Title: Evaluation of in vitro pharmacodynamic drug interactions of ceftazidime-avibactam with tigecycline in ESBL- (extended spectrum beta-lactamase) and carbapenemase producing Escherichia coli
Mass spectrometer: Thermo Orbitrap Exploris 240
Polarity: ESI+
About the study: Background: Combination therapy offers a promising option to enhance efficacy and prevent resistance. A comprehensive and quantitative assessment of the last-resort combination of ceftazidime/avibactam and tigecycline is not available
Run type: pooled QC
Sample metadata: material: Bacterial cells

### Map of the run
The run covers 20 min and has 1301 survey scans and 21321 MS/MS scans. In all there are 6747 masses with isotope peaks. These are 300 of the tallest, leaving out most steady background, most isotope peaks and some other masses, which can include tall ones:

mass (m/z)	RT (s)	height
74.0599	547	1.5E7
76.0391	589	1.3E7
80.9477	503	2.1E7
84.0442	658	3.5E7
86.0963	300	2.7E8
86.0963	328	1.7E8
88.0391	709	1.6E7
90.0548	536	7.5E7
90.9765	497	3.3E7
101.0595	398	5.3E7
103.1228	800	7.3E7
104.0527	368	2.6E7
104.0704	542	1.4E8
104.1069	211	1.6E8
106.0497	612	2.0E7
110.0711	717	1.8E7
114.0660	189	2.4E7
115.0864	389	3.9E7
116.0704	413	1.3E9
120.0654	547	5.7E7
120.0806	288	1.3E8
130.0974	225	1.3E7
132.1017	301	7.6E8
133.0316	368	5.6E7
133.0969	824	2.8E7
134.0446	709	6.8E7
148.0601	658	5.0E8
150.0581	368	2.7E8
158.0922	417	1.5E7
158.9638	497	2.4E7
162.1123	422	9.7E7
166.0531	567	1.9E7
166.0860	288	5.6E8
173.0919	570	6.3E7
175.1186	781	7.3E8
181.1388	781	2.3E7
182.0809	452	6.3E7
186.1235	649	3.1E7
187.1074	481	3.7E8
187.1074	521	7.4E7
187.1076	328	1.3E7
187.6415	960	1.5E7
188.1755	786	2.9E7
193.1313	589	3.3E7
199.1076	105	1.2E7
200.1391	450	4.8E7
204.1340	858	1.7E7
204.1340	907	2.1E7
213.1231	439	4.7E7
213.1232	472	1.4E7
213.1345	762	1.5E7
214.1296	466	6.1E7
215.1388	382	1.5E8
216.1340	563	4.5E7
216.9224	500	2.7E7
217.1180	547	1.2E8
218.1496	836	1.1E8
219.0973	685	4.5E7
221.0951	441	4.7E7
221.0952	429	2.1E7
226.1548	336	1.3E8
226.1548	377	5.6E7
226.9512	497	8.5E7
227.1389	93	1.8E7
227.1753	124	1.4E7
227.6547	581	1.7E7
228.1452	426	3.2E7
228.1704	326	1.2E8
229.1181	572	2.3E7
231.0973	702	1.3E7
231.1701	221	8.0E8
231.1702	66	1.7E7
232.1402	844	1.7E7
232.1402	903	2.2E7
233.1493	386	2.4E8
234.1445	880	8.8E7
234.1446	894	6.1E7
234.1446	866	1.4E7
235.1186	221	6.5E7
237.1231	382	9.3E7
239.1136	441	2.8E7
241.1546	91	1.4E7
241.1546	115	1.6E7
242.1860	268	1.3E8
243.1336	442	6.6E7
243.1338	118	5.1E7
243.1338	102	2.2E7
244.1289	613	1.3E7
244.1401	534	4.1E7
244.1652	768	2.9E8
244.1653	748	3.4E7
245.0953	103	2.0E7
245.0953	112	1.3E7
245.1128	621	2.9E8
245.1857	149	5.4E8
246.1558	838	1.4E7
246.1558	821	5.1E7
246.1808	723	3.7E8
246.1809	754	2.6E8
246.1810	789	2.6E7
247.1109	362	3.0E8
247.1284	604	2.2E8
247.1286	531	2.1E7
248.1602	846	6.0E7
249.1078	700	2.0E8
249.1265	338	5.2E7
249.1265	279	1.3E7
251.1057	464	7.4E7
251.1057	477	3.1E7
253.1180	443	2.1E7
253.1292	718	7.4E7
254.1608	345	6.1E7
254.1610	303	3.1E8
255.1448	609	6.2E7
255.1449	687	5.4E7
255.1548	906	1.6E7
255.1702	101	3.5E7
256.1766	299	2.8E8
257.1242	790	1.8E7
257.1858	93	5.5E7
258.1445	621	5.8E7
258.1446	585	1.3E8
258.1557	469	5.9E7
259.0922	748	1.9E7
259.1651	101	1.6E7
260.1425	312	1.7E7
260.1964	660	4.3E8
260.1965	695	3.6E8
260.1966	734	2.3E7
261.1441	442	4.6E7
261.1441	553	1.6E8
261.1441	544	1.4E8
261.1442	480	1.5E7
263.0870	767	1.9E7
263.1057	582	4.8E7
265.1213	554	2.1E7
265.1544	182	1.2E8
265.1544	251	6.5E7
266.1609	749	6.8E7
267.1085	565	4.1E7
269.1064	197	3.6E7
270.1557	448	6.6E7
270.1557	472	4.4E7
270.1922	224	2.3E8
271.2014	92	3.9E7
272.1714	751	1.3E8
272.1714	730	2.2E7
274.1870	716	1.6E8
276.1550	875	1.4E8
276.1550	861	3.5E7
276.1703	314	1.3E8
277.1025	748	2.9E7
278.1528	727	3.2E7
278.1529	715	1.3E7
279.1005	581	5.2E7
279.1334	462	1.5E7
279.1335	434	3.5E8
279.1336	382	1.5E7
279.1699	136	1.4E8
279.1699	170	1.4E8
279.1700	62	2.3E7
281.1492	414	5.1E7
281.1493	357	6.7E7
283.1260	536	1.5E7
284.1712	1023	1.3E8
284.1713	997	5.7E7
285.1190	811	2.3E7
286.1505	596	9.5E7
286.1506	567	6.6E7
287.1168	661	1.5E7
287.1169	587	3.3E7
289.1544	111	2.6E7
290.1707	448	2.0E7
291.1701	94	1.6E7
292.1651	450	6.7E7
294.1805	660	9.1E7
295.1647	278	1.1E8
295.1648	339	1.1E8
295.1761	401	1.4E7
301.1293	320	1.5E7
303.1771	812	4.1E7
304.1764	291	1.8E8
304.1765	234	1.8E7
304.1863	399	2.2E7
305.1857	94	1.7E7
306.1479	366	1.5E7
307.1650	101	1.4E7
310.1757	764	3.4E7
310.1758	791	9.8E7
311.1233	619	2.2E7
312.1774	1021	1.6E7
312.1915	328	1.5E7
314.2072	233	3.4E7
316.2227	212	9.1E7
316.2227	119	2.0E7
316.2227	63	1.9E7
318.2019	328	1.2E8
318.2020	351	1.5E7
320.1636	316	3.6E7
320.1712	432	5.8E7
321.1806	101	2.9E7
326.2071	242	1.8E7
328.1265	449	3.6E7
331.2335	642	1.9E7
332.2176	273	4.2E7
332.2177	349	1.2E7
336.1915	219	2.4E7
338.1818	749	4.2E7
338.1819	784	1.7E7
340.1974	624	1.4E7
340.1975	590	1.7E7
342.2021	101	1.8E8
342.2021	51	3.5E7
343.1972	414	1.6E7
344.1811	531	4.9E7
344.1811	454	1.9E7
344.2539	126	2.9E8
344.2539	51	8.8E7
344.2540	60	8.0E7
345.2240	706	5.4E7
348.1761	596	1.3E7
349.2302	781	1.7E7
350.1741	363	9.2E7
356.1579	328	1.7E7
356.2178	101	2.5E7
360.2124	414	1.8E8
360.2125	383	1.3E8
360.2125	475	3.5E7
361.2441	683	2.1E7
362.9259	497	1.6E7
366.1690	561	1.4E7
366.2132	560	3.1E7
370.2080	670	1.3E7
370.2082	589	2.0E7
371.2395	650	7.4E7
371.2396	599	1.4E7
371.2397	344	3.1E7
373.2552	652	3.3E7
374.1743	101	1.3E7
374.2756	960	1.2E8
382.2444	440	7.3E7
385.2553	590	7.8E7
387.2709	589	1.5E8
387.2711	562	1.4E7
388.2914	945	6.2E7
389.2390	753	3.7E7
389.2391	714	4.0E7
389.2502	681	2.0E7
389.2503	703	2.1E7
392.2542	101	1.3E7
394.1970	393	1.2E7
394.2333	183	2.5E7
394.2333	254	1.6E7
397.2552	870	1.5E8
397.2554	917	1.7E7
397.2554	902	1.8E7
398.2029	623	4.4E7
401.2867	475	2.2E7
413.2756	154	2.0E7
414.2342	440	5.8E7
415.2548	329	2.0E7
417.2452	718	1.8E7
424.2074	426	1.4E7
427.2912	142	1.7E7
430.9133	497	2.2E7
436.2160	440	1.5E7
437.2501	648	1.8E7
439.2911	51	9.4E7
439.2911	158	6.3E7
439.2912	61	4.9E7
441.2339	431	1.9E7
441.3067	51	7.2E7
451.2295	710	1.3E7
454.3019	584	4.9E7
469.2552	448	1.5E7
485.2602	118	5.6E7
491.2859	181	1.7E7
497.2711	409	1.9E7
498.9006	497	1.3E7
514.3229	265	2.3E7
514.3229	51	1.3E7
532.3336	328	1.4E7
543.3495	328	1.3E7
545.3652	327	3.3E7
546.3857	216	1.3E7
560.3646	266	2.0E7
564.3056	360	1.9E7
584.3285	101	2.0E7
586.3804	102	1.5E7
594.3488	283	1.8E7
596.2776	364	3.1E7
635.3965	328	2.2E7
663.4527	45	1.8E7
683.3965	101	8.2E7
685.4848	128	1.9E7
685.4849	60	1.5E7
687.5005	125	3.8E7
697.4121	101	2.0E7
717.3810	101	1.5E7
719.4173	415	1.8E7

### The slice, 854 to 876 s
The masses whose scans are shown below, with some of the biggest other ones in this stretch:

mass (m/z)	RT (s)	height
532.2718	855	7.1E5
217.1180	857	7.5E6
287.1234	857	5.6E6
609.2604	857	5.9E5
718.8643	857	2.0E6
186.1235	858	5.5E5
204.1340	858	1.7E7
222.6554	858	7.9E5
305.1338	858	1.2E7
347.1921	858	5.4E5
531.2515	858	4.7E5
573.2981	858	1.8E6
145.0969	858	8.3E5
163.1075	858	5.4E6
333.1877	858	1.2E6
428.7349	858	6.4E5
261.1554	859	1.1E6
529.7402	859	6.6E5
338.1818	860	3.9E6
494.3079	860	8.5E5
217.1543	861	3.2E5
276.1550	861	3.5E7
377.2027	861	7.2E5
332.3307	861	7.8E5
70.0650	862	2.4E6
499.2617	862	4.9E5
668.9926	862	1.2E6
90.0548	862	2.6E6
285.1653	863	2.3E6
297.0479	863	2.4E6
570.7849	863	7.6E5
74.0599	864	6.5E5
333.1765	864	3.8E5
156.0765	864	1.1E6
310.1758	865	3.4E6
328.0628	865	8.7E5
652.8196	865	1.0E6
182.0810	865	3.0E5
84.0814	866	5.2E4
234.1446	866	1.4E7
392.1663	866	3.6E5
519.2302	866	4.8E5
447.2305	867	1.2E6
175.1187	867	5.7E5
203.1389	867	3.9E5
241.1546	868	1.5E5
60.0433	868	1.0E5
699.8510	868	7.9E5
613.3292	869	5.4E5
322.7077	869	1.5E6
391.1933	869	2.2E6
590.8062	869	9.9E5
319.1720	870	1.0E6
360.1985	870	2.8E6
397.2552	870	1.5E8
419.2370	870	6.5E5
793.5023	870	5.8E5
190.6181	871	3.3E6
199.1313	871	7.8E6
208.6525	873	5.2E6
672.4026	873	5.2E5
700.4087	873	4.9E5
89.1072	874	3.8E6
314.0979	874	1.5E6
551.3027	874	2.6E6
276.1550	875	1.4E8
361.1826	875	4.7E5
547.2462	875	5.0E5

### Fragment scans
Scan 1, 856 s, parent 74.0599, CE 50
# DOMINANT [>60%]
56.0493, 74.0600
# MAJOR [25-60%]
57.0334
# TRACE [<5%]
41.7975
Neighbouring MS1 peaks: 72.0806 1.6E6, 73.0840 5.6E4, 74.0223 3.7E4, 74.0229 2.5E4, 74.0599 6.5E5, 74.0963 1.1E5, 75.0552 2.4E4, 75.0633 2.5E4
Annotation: Ion formula C3H8NO+; adduct and structure open. May be an in-source fragment. (p = 1.00).
Fragment ions: 74.0600: precursor; 57.0334: C3H5O+ (loss of NH3); 56.0493: C3H6N+ (loss of H2O)

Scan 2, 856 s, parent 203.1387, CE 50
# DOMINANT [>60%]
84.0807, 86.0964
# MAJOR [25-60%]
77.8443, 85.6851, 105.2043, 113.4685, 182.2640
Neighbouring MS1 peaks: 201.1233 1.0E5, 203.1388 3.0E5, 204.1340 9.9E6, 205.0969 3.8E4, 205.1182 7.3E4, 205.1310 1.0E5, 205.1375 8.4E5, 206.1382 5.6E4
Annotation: Ion formula C9H19N2O3+; adduct and structure open. A better scan would help confirm this. (p = 0.97).
Fragment ions: 86.0964: C5H12N+ (loss of C4H7NO3); 84.0807: C5H10N+ (loss of C4H9NO3)

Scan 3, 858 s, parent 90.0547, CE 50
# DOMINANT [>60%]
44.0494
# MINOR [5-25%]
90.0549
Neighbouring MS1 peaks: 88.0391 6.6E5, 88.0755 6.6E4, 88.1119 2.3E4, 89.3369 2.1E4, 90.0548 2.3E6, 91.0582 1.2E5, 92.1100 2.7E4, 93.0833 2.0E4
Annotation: Tentatively Alanine, CC(N)C(=O)O (C3H7NO2, [M+H]+). (p = 0.51). Class: Carboxylic acids and derivatives.
Candidates for C3H7NO2 [M+H]+, with the chance of each: Alanine, CC(N)C(=O)O (0.51); Sarcosine, CNCC(=O)O (0.13); not listed (0.36)
Fragment ions: 90.0549: precursor; 44.0494: C2H6N+ (loss of CH2O2)

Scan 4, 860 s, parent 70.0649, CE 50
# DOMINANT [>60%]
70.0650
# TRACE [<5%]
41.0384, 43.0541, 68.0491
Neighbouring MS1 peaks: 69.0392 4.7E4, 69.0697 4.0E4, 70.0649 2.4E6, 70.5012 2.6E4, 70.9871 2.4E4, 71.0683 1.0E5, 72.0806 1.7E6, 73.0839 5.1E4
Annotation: Ion formula C4H8N+; adduct and structure open. May be an in-source fragment. (p = 0.99).
Fragment ions: 70.0650: precursor; 43.0541: C3H7+ (loss of HCN); 41.0384: C3H5+ (loss of CH3N)

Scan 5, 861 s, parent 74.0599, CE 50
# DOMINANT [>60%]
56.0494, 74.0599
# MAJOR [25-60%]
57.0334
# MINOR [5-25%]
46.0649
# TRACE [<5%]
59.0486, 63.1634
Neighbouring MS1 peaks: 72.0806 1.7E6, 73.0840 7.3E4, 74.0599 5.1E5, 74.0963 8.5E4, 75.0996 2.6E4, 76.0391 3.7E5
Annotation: Ion formula C3H8NO+; adduct and structure open. May be an in-source fragment. (p = 1.00).
Fragment ions: 74.0599: precursor; 57.0334: C3H5O+ (loss of NH3); 56.0494: C3H6N+ (loss of H2O); 46.0649: C2H8N+ (loss of CO)

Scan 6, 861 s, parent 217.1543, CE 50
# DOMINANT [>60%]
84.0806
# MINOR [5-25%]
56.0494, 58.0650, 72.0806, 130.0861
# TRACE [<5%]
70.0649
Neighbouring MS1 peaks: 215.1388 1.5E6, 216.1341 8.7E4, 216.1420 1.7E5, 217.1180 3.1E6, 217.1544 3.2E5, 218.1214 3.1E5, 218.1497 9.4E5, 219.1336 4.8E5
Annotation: Tentatively N2-acetyl,N6,N6-dimethyllysine, CC(=O)NC(CCCCN(C)C)C(=O)O (C10H20N2O3, [M+H]+). (p = 0.66) Class: Carboxylic acids and derivatives. The spectrum may be mixed.
Candidates for C10H20N2O3 [M+H]+, with the chance of each: N2-acetyl,N6,N6-dimethyllysine, CC(=O)NC(CCCCN(C)C)C(=O)O (0.66); not listed (0.34)
Fragment ions: 130.0861: C6H12NO2+ (loss of C4H9NO); 84.0806: C5H10N+ (loss of C5H11NO3); 72.0806: C4H10N+ (loss of C6H11NO3); 70.0649: C4H8N+ (loss of C6H13NO3); 58.0650: C3H8N+ (loss of C7H13NO3); 56.0494: C3H6N+ (loss of C7H15NO3)

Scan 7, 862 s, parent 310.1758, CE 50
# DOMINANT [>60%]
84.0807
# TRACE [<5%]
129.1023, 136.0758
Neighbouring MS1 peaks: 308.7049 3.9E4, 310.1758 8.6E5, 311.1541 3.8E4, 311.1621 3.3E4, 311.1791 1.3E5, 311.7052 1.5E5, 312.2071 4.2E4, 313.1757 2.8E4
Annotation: Tentatively H-Lys-Tyr-OH, NCCCCC(N)C(=O)NC(Cc1ccc(O)cc1)C(=O)O or a related isomer (C15H23N3O4, [M+H]+). (p = 0.52). Class: Carboxylic acids and derivatives.
Candidates for C15H23N3O4 [M+H]+, with the chance of each: H-Lys-Tyr-OH, NCCCCC(N)C(=O)NC(Cc1ccc(O)cc1)C(=O)O (0.29); tyrosyllysine, NCCCCC(NC(=O)C(N)Cc1ccc(O)cc1)C(=O)O (0.07); not listed (0.64)
Fragment ions: 136.0758: C8H10NO+ (loss of C7H14N2O3); 129.1023: C6H13N2O+ (loss of C9H11NO3); 84.0807: C5H10N+

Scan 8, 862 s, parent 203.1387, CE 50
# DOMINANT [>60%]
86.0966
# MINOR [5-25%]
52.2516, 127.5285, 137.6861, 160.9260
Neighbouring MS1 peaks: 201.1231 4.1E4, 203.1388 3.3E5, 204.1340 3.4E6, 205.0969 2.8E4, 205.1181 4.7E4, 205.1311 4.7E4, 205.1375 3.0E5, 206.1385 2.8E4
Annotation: Likely formula C9H18N2O3 ([M+H]+, ion C9H19N2O3+). (p = 0.93). Class: Carboxylic acids and derivatives. A better scan would help confirm this.
Candidates for C9H18N2O3 [M+H]+, with the chance of each: Ala-Ile, CCC(C)C(NC(=O)C(C)N)C(=O)O (0.22); Ala-Leu, CC(C)CC(NC(=O)C(C)N)C(=O)O (0.04); not listed (0.74)
Fragment ions: 86.0966: C5H12N+ (loss of C4H7NO3)

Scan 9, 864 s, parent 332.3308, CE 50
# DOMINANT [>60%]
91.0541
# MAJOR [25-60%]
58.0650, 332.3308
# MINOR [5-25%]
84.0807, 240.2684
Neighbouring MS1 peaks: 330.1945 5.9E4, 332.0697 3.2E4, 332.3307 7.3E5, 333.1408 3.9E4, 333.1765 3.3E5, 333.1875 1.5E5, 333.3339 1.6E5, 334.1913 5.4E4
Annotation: Ion formula C23H42N+; adduct and structure open. (p = 1.00). Class: Benzene and substituted derivatives.
Fragment ions: 332.3308: precursor; 240.2684: C16H34N+ (loss of C7H8); 91.0541: C7H7+; 84.0807: C5H10N+; 58.0650: C3H8N+

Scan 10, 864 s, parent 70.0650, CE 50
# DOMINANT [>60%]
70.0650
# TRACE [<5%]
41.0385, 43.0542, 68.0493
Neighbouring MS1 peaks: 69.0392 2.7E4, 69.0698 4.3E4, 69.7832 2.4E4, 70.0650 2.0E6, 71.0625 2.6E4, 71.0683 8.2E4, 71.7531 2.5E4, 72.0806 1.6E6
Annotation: Ion formula C4H8N+; adduct and structure open. May be an in-source fragment. (p = 0.99).
Fragment ions: 70.0650: precursor; 43.0542: C3H7+ (loss of HCN); 41.0385: C3H5+ (loss of CH3N)

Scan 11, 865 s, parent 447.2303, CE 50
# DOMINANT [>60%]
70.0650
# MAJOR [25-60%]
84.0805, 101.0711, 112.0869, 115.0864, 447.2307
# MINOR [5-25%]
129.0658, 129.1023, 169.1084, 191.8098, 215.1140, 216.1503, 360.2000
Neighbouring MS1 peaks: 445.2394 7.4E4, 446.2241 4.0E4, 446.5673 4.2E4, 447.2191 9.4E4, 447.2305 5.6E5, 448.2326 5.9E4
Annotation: Likely formula C16H30N8O7 ([M+H]+, ion C16H31N8O7+). (p = 0.82). Class: Polypeptides.
Fragment ions: 447.2307: precursor; 215.1140: C8H15N4O3+; 169.1084: C7H13N4O+; 129.1023: C6H13N2O+; 129.0658: C5H9N2O2+; 115.0864: C5H11N2O+; 112.0869: C5H10N3+; 101.0711: C4H9N2O+; 84.0805: C5H10N+; 70.0650: C4H8N+

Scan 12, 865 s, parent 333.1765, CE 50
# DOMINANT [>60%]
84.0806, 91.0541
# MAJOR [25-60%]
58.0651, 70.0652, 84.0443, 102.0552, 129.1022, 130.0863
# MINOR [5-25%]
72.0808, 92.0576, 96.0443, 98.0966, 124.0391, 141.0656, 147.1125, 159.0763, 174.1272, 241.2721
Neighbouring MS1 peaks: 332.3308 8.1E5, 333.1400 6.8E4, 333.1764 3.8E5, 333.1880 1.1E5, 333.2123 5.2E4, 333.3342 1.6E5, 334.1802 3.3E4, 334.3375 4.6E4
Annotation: Likely formula C13H24N4O6 ([M+H]+, ion C13H25N4O6+). (p = 0.98). Class: Polypeptides.
Fragment ions: 174.1272: C12H16N+; 159.0763: C6H11N2O3+ (loss of C7H14N2O3); 147.1125: C6H15N2O2+ (loss of C7H10N2O4); 141.0656: C6H9N2O2+ (loss of C7H16N2O4); 130.0863: C6H12NO2+; 129.1022: C6H13N2O+; 124.0391: C6H6NO2+; 102.0552: C4H8NO2+; 98.0966: C6H12N+; 96.0443: C5H6NO+; 91.0541: C7H7+; 84.0806: C5H10N+; 84.0443: C4H6NO+; 72.0808: C4H10N+; 70.0652: C4H8N+; 58.0651: C3H8N+

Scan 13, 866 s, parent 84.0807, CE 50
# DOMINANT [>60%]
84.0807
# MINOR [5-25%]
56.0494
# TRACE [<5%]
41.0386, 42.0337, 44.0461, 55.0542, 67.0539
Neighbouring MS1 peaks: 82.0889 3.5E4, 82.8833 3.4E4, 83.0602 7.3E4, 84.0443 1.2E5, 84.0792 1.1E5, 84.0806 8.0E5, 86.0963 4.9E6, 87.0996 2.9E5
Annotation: Appears at about the same time as scan 7, whose fragments include this mass, so it may be a piece broken off in the ion source. Going by this scan only: Ion formula C5H10N+; adduct and structure open. May be an in-source fragment. (p = 1.00).
Fragment ions: 84.0807: precursor; 67.0539: C5H7+ (loss of NH3); 56.0494: C3H6N+ (loss of C2H4); 55.0542: C4H7+ (loss of CH3N); 42.0337: C2H4N+ (loss of C3H6); 41.0386: C3H5+ (loss of C2H5N)

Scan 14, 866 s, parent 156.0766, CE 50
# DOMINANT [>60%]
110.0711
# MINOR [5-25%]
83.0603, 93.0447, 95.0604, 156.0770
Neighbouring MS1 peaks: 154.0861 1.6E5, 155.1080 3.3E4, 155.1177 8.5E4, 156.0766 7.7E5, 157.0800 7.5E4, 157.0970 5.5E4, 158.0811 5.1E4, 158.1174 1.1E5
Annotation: Neutral formula C6H9N3O2 ([M+H]+); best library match histidine, SMILES NC(Cc1cnc[nH]1)C(=O)O. (Organic acids and derivatives / Carboxylic acids and derivatives).
Fragment ions: 156.0770: precursor; 110.0711: C5H8N3+ histidine immonium; 95.0604: C5H7N2+ (loss of CH3NO2); 93.0447: C5H5N2+ (loss of CH5NO2); 83.0603: C4H7N2+ (piece *Cc1cnc[nH]1)

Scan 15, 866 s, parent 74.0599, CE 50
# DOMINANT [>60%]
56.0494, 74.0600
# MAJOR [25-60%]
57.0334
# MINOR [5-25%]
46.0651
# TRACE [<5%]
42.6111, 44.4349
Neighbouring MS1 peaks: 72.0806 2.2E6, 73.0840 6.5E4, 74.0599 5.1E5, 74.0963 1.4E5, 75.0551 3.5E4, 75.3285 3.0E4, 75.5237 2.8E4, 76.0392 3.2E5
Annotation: Ion formula C3H8NO+; adduct and structure open. May be an in-source fragment. (p = 1.00).
Fragment ions: 74.0600: precursor; 57.0334: C3H5O+ (loss of NH3); 56.0494: C3H6N+ (loss of H2O); 46.0651: C2H8N+ (loss of CO)

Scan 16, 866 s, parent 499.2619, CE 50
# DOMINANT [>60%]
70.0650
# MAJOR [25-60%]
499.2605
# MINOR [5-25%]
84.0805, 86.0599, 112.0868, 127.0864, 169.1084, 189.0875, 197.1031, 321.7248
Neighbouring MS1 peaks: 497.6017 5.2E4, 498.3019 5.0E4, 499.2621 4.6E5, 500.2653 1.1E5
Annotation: Likely formula C20H34N8O7 ([M+H]+, ion C20H35N8O7+). (p = 0.97). Class: Polypeptides.
Candidates for C20H34N8O7 [M+H]+, with the chance of each: N=C(N)NCCCC(N)C(=O)NCC(=O)N1CCCC1C(=O)N1CC(O)CC1C(=O)NCC(=O)O (in silico) (0.15); not listed (0.85)
Fragment ions: 499.2605: precursor; 197.1031: C8H13N4O2+; 169.1084: C7H13N4O+; 127.0864: C6H11N2O+; 112.0868: C5H10N3+; 86.0599: C4H8NO+; 84.0805: C5H10N+; 70.0650: C4H8N+

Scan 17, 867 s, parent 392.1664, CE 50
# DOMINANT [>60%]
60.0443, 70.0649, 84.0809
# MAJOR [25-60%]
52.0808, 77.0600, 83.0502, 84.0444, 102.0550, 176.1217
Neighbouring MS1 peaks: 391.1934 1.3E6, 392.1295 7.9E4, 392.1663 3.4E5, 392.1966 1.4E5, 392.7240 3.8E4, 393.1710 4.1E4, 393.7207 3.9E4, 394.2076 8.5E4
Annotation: Tentative composition C15H26N3O9+. (p = 0.50).
Fragment ions: 102.0550: C4H8NO2+; 84.0809: C5H10N+; 84.0444: C4H6NO+; 77.0600: C3H9O2+; 70.0649: C4H8N+; 60.0443: C2H6NO+

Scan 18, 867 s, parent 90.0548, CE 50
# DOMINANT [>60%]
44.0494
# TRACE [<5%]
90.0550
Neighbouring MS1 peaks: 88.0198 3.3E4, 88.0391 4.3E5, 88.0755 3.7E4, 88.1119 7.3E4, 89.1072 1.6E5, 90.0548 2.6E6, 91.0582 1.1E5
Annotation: Likely formula C3H7NO2 ([M+H]+, ion C3H8NO2+). (p = 0.83).
Candidates for C3H7NO2 [M+H]+, with the chance of each: Sarcosine, CNCC(=O)O (0.37); not listed (0.63)
Fragment ions: 90.0550: precursor; 44.0494: C2H6N+ (loss of CH2O2)

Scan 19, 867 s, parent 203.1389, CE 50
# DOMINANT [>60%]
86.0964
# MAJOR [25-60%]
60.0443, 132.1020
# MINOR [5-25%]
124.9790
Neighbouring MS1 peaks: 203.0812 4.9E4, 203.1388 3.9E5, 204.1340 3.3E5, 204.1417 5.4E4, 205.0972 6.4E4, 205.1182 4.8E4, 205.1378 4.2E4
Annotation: Likely formula C9H18N2O3 ([M+H]+, ion C9H19N2O3+). (p = 0.88). Class: Carboxylic acids and derivatives.
Fragment ions: 132.1020: C6H14NO2+ (loss of C3H5NO); 86.0964: C5H12N+ (loss of C4H7NO3); 60.0443: C2H6NO+ (loss of C7H13NO2)

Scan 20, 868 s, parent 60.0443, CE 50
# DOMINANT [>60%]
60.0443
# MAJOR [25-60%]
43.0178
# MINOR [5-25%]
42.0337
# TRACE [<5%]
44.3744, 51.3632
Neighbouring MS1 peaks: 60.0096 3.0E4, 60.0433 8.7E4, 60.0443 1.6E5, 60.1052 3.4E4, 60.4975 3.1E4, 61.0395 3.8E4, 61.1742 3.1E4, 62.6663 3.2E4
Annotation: Tentatively Acetamide, CC(N)=O or a related isomer (C2H5NO, [M+H]+). (p = 0.52) Class: Carboximidic acids and derivatives. The spectrum may be mixed.
Candidates for C2H5NO [M+H]+, with the chance of each: Acetamide, CC(N)=O (0.48); not listed (0.52)
Fragment ions: 60.0443: precursor; 43.0178: C2H3O+ (loss of NH3); 42.0337: C2H4N+ (loss of H2O)

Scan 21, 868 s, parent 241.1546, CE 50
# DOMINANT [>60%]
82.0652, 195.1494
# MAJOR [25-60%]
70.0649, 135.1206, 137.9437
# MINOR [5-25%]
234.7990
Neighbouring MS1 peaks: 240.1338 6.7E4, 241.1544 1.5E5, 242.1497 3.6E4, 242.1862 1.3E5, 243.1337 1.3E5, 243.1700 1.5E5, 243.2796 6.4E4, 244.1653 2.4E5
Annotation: Likely formula C12H20N2O3 ([M+H]+, ion C12H21N2O3+). (p = 0.88). Class: Carboxylic acids and derivatives.
Fragment ions: 195.1494: C11H19N2O+ (loss of CH2O2); 82.0652: C5H8N+ (loss of C7H13NO3); 70.0649: C4H8N+ (loss of C8H13NO3)

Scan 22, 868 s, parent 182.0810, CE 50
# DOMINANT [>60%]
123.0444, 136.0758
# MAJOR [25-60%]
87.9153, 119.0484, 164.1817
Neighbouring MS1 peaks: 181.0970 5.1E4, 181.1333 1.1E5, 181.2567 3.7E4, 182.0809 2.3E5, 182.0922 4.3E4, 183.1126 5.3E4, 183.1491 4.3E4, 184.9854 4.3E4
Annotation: Likely formula C9H11NO3 ([M+H]+, ion C9H12NO3+). (p = 0.92).
Candidates for C9H11NO3 [M+H]+, with the chance of each: Tyrosine, NC(Cc1ccc(O)cc1)C(=O)O (0.37); o-Tyrosine, NC(Cc1ccccc1O)C(=O)O (0.20); 3-Hydroxyphenylalanine, NC(Cc1cccc(O)c1)C(=O)O (0.04); not listed (0.39)
Fragment ions: 136.0758: C8H10NO+ (loss of CH2O2); 123.0444: C7H7O2+ (loss of C2H5NO); 119.0484: C8H7O+ (loss of CH5NO2)

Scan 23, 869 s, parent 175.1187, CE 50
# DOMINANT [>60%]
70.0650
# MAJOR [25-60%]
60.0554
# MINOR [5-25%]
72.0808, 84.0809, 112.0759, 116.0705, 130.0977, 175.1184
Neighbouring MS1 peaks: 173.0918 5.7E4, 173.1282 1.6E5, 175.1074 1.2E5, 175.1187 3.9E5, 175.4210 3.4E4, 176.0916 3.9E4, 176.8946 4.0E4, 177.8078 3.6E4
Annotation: C6H14N4O2, seen as [M+H]+. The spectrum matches Arginine, C(N)(CCCNC(=N)N)C(=O)O (MSI level 2). Compound class: Carboxylic acids and derivatives.
Fragment ions: 175.1184: precursor; 130.0977: C5H12N3O+ (loss of CH3NO); 116.0705: C5H10NO2+ (piece *CCCC(N)C(=O)O); 72.0808: C4H10N+ (loss of C2H5N3O2); 70.0650: C4H8N+ (loss of C2H7N3O2)

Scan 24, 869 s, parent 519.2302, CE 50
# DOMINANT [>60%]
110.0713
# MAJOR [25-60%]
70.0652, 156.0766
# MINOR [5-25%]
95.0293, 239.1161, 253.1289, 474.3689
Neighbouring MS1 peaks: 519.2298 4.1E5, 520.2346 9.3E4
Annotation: Likely formula C22H30N8O7 ([M+H]+, ion C22H31N8O7+). (p = 0.97). Class: Carboxylic acids and derivatives.
Candidates for C22H30N8O7 [M+H]+, with the chance of each: NC(Cc1cnc[nH]1)C(=O)NC(CCC(=O)O)C(=O)N1CCCC1C(=O)NC(Cc1cnc[nH]1)C(=O)O (in silico) (0.08); NC(CCC(=O)O)C(=O)NC(Cc1cnc[nH]1)C(=O)N1CCCC1C(=O)NC(Cc1cnc[nH]1)C(=O)O (in silico) (0.05); NC(CCC(=O)NC(Cc1cnc[nH]1)C(=O)N1CCCC1C(=O)NC(Cc1cnc[nH]1)C(=O)O)C(=O)O (in silico) (0.03); not listed (0.84)
Fragment ions: 239.1161: C13H13N5+•; 156.0766: C6H10N3O2+; 110.0713: C5H8N3+; 70.0652: C4H8N+

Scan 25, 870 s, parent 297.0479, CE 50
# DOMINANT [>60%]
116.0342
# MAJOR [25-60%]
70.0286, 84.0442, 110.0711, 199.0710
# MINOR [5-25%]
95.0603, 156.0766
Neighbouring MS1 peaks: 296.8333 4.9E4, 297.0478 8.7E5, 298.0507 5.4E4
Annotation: Tentative composition C8H14N2O8P+. (p = 0.59).
Candidates for C8H13N2O8P [M+H]+, with the chance of each: O=C1CCC(C(=O)NC(COP(=O)(O)O)C(=O)O)N1 (in silico) (0.16); not listed (0.84)
Fragment ions: 199.0710: C8H11N2O4+ (loss of H3PO4); 116.0342: C4H6NO3+ (loss of C4H8NO5P); 95.0603: C5H7N2+; 84.0442: C4H6NO+; 70.0286: C3H4NO+

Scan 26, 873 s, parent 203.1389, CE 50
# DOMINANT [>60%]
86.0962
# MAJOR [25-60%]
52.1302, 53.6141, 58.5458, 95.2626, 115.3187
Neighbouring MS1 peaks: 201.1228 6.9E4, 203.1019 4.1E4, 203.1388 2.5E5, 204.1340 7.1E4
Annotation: Ion formula C9H19N2O3+; adduct and structure open. A better scan would help confirm this. Much of the strong signal is not assigned to this ion.

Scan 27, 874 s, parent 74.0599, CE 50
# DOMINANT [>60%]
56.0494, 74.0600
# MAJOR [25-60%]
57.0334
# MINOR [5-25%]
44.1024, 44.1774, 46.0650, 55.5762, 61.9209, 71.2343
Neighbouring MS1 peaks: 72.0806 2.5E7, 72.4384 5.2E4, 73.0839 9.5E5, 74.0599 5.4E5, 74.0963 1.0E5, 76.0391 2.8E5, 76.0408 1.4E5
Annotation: Ion formula C3H8NO+; adduct and structure open. May be an in-source fragment. (p = 1.00).
Fragment ions: 74.0600: precursor; 57.0334: C3H5O+ (loss of NH3); 56.0494: C3H6N+ (loss of H2O); 46.0650: C2H8N+ (loss of CO)

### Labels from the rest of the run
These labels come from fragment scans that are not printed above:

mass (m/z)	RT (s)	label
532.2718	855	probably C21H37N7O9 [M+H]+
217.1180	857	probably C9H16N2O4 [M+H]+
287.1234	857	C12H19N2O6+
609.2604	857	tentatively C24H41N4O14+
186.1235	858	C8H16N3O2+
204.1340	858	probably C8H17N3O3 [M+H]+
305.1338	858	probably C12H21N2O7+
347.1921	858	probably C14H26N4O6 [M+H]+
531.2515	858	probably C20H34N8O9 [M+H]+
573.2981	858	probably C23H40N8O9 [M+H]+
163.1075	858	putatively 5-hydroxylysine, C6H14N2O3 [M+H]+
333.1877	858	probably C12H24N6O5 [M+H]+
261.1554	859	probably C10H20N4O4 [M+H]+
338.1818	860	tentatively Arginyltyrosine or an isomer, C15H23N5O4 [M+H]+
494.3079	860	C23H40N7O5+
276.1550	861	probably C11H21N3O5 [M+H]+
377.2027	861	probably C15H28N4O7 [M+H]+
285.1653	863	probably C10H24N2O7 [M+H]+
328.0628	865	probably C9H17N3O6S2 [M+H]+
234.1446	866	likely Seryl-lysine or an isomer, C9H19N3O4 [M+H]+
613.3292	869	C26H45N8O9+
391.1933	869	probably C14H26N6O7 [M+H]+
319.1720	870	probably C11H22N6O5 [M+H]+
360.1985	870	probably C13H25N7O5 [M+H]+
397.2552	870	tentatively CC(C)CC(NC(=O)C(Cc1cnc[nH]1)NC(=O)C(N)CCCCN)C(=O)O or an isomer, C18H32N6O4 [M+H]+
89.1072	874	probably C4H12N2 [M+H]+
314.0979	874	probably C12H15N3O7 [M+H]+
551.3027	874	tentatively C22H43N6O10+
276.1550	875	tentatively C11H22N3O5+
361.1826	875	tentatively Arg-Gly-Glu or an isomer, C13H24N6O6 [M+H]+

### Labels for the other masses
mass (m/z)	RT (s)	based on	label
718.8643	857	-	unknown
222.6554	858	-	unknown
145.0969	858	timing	probably [M+H-H2O]+ of the molecule that gives 163.1075 (putatively 5-hydroxylysine)
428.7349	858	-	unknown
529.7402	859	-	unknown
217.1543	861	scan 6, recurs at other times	tentatively N2-acetyl,N6,N6-dimethyllysine, C10H20N2O3 [M+H]+ (the spectrum may be mixed) (perhaps background, or a peak's tail)
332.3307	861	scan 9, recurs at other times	C23H42N+ (perhaps background, or a peak's tail)
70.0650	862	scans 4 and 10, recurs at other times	C4H8N+ (perhaps background, or a peak's tail)
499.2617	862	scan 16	probably C20H34N8O7 [M+H]+
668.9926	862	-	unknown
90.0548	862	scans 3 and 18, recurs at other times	tentatively Alanine, C3H7NO2 [M+H]+ (perhaps background, or a peak's tail)
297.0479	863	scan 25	tentatively C8H14N2O8P+
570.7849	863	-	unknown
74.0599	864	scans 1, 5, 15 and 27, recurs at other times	C3H8NO+ (perhaps background, or a peak's tail)
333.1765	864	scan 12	probably C13H24N4O6 [M+H]+
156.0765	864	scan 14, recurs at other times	putatively histidine, C6H9N3O2 [M+H]+ (perhaps background, or a peak's tail)
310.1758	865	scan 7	tentatively H-Lys-Tyr-OH or an isomer, C15H23N3O4 [M+H]+
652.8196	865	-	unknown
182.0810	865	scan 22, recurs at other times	probably C9H11NO3 [M+H]+ (perhaps background, or a peak's tail)
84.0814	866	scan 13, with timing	C5H10N+, probably an in-source fragment of the molecule that gives 310.1758 (tentatively H-Lys-Tyr-OH or an isomer)
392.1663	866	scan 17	tentatively C15H26N3O9+
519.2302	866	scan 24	probably C22H30N8O7 [M+H]+
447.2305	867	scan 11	probably C16H30N8O7 [M+H]+
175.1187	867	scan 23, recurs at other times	putatively Arginine, C6H14N4O2 [M+H]+ (perhaps background, or a peak's tail)
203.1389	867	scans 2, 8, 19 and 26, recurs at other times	probably C9H18N2O3 [M+H]+ (perhaps background, or a peak's tail)
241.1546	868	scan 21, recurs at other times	probably C12H20N2O3 [M+H]+ (perhaps background, or a peak's tail)
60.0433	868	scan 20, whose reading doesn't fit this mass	unknown
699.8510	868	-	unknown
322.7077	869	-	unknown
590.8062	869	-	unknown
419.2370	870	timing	probably [M+Na]+ of the molecule that gives 397.2552 (C18H32N6O4)
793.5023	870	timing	probably [2M+H]+ of the molecule that gives 397.2552 (C18H32N6O4)
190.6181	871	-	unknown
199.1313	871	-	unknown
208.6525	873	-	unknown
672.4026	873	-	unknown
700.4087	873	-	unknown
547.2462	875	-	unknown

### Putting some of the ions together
- At 858 s, 2 masses probably come from one molecule, putatively 5-hydroxylysine (C6H14N2O3): 163.1075 [M+H]+ and 145.0969 [M+H-H2O]+.
- At 865 s, 2 masses probably come from one molecule, tentatively H-Lys-Tyr-OH or an isomer (C15H23N3O4): 310.1758 [M+H]+ and 84.0814 fragment.
- At 870 s, 3 masses probably come from one molecule, tentatively CC(C)CC(NC(=O)C(Cc1cnc[nH]1)NC(=O)C(N)CCCCN)C(=O)O or an isomer (C18H32N6O4): 397.2552 [M+H]+, 419.2370 [M+Na]+ and 793.5023 [2M+H]+.